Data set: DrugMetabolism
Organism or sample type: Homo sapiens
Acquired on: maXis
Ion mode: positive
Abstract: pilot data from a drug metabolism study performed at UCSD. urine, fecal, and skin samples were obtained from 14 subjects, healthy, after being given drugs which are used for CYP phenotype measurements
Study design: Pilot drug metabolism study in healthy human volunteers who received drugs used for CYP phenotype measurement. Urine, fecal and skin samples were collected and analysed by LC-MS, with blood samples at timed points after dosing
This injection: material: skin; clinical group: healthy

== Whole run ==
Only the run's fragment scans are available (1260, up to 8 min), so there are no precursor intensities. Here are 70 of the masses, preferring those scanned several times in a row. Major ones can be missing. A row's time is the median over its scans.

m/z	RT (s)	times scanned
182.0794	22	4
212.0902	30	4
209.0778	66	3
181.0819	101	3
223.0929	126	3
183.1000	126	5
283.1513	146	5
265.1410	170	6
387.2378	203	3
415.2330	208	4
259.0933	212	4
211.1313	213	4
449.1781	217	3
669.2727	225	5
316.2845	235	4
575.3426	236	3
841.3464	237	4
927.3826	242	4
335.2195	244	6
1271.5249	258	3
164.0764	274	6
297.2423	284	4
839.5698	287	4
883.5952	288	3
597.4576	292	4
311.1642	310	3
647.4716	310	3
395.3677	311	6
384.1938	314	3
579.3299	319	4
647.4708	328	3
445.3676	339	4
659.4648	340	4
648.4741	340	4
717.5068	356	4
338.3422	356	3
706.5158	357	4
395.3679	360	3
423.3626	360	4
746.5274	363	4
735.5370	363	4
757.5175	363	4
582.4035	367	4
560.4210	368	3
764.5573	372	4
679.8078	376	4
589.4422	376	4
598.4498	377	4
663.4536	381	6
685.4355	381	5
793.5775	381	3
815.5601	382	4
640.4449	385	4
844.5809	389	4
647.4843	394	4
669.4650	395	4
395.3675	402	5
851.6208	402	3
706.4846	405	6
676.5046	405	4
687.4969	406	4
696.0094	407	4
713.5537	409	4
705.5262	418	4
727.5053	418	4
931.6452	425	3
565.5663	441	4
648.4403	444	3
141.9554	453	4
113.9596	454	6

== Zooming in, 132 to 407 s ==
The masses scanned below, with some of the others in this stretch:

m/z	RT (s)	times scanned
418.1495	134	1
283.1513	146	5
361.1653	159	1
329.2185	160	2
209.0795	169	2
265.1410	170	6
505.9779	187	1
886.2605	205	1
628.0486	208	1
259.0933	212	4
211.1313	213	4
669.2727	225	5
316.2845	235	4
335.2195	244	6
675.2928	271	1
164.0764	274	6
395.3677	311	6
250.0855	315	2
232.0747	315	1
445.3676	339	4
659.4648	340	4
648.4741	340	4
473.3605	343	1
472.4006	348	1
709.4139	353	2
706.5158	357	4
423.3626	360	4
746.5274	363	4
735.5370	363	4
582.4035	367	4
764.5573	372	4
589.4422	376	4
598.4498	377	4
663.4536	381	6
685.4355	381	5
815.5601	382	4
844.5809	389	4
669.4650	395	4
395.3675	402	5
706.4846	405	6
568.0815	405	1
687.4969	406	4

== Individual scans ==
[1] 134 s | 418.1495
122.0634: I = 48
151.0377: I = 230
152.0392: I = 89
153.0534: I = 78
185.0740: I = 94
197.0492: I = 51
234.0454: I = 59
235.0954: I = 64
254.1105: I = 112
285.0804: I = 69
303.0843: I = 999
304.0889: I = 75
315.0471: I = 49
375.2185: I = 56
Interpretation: Best ion formula, uncertain: C21H24NO8+.
Fragment ions: m/z 315.0471 C16H11O7+; m/z 303.0843 C16H15O6+; m/z 235.0954 C13H15O4+; m/z 153.0534 C8H9O3+; m/z 151.0377 C8H7O3+

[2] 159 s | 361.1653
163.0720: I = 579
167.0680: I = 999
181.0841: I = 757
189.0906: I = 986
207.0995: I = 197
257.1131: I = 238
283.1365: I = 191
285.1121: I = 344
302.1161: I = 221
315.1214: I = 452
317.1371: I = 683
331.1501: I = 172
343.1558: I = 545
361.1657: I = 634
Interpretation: The ion is C20H25O6+.
Fragment ions: m/z 361.1657 precursor; m/z 343.1558 C20H23O5+ loss of H2O; m/z 331.1501 C19H23O5+ loss of CH2O; m/z 317.1371 C18H21O5+ loss of C2H4O; m/z 315.1214 C18H19O5+ loss of C2H6O; m/z 285.1121 C17H17O4+ loss of C3H8O2; m/z 207.0995 C12H15O3+; m/z 189.0906 C12H13O2+; m/z 181.0841 C10H13O3+; m/z 167.0680 C9H11O3+

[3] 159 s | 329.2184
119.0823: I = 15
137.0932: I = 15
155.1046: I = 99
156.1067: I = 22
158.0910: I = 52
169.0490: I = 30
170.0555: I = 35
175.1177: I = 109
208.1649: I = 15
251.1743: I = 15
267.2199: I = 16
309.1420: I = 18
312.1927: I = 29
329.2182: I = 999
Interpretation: C15H29N4O4+; most likely C15H28N4O4 as [M+H]+. No structure assigned. Likely class: Carboxylic acids and derivatives.
Chance of each structure for C15H28N4O4 [M+H]+: CCCCCC(=O)CCC(=O)NC(CCCNC(=N)N)C(=O)O (in silico) (0.08); CCC(=O)CCCCCC(=O)NC(CCCNC(=N)N)C(=O)O (in silico) (0.03); none of these (0.89)
Fragment ions: m/z 312.1927 C15H26N3O4+ loss of NH3; m/z 251.1743 C14H23N2O2+ loss of CH6N2O2; m/z 208.1649 C8H22N3O3+; m/z 175.1177 C6H15N4O2+; m/z 170.0555 C6H8N3O3+; m/z 158.0910 C6H12N3O2+; m/z 137.0932 C4H13N2O3+; m/z 119.0823 C4H11N2O2+

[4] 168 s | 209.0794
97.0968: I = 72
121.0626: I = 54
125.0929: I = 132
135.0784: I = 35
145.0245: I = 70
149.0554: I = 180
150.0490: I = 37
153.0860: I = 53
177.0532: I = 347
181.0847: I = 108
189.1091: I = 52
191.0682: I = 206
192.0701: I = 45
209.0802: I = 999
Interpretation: The ion is C11H13O4+.
Chance of each structure for C11H12O4 [M+H]+: Sinapaldehyde, COc1cc(C=CC=O)cc(OC)c1O (0.26); COC(=O)C1=CC2OC1(C)C1(CC1)C2=O (0.03); none of these (0.71)
Fragment ions: m/z 209.0802 precursor; m/z 191.0682 C11H11O3+ loss of H2O; m/z 181.0847 C10H13O3+ loss of CO; m/z 177.0532 C10H9O3+ loss of CH4O; m/z 135.0784 C9H11O+ loss of C2H2O3; m/z 121.0626 C8H9O+ loss of C3H4O3

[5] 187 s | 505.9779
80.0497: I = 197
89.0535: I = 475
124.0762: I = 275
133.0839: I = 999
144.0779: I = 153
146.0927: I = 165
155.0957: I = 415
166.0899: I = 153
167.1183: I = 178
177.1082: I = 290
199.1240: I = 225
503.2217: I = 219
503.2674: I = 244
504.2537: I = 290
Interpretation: By mass alone: 80.0497 C5H6N+. No confident formula. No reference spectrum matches.

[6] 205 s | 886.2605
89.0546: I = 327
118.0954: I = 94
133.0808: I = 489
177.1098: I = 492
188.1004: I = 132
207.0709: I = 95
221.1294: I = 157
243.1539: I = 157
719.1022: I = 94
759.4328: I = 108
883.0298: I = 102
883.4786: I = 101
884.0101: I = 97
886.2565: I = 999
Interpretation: By mass alone: 118.0954 C4H12N3O+. No confident formula. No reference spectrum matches.

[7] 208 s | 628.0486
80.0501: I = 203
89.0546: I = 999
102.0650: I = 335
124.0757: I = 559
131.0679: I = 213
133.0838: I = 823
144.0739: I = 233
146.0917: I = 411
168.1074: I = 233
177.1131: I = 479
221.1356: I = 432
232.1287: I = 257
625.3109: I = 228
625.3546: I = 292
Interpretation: By mass alone: 80.0501 C5H6N+. No confident formula. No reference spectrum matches.

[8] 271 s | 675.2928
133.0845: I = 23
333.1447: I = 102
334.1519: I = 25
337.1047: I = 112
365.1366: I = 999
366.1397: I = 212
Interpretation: Tentative formulas, best first: C42H43O8+, score 0.11. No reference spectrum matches.

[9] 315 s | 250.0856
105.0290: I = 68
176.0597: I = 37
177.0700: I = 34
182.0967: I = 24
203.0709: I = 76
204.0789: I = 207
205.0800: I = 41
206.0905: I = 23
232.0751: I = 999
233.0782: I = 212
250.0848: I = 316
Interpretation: [M+H]+ of C16H11NO2; best candidate, uncertain: 2-Cyano-3,3-diphenylacrylic acid, N#CC(C(=O)O)=C(c1ccccc1)c1ccccc1.
Chance of each structure for C16H11NO2 [M+H]+: 2-Cyano-3,3-diphenylacrylic acid, N#CC(C(=O)O)=C(c1ccccc1)c1ccccc1 (0.66); none of these (0.34)
Fragment ions: m/z 250.0848 precursor; m/z 232.0751 C16H10NO+ loss of H2O; m/z 204.0789 C15H10N+ loss of CH2O2

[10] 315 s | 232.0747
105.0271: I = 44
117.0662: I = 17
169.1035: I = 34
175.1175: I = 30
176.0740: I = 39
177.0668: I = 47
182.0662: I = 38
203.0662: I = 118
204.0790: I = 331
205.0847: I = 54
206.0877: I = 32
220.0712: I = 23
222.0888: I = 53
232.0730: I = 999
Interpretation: Comes out with scan 9, and together they fit one molecule, C16H11NO2, as [M+H]+ there and [M+H-H2O]+ here. The ion is then C16H10NO+.

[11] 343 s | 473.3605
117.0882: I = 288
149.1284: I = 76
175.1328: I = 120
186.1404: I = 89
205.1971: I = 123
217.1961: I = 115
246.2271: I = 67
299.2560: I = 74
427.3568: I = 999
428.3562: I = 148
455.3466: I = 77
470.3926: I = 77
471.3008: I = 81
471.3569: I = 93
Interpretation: The ion is C30H49O4+.
Fragment ions: m/z 455.3466 C30H47O3+ loss of H2O; m/z 427.3568 C29H47O2+ loss of CH2O2; m/z 299.2560 C18H35O3+; m/z 217.1961 C16H25+; m/z 175.1328 C9H19O3+

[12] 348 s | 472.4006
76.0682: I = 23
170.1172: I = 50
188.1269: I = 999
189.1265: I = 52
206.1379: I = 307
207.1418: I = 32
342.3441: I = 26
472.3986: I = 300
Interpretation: The ion is C27H54NO5+. Likely class: Fatty Acyls.
Fragment ions: m/z 472.3986 precursor; m/z 206.1379 C9H20NO4+; m/z 189.1265 C13H17O+; m/z 188.1269 C9H18NO3+; m/z 170.1172 C9H16NO2+

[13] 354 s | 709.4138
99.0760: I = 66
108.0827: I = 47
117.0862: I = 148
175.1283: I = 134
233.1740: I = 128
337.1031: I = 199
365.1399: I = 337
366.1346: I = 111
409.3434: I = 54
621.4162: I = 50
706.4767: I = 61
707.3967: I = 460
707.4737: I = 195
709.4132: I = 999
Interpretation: Best formula C41H50F2N8O as [M+H]+; not identified further.
Fragment ions: m/z 709.4132 precursor; m/z 108.0827 C4H11FNO+

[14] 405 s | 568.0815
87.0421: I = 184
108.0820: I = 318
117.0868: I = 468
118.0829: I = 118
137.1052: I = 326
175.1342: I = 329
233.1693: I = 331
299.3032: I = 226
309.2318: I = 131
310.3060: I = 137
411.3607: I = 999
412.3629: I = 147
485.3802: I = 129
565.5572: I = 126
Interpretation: By mass alone: 108.0820 C7H10N+, 87.0421 C4H7O2+. No confident formula. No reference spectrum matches.

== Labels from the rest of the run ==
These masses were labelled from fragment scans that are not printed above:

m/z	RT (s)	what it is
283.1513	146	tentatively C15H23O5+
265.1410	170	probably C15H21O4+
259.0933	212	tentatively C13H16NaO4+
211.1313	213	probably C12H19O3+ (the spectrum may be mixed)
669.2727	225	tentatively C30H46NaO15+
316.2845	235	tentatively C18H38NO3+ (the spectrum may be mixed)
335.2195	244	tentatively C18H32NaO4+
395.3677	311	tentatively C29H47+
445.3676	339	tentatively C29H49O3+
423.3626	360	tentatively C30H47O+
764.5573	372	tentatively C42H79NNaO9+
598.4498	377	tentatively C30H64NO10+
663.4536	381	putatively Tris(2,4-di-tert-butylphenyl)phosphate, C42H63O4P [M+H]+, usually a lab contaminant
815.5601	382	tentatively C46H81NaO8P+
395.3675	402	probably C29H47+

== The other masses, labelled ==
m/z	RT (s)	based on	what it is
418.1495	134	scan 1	tentatively C21H24NO8+
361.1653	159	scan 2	C20H25O6+
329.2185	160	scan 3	probably C15H28N4O4 [M+H]+
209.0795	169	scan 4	C11H13O4+
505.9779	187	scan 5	unknown
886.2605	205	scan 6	unknown
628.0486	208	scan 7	unknown
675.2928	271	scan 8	unknown
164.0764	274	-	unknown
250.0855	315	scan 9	tentatively 2-Cyano-3,3-diphenylacrylic acid, C16H11NO2 [M+H]+
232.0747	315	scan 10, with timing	probably [M+H-H2O]+ of the molecule that gives 250.0855 (tentatively 2-Cyano-3,3-diphenylacrylic acid)
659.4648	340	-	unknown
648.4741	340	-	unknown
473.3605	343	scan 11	C30H49O4+
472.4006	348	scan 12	C27H54NO5+
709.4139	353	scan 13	probably C41H50F2N8O [M+H]+
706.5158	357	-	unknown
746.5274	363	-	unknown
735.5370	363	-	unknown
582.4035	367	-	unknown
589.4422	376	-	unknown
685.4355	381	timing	probably [M+Na]+ of the molecule that gives 663.4536 (putatively Tris(2,4-di-tert-butylphenyl)phosphate), usually a lab contaminant
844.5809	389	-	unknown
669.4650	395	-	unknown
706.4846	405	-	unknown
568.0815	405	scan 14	unknown
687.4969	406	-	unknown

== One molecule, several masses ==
- At 315 s, 2 masses probably come from one molecule, tentatively 2-Cyano-3,3-diphenylacrylic acid (C16H11NO2): 250.0855 [M+H]+ and 232.0747 [M+H-H2O]+.
- At 381 s, 2 masses probably come from one molecule, putatively Tris(2,4-di-tert-butylphenyl)phosphate (C42H63O4P), usually a lab contaminant: 663.4536 [M+H]+ and 685.4355 [M+Na]+.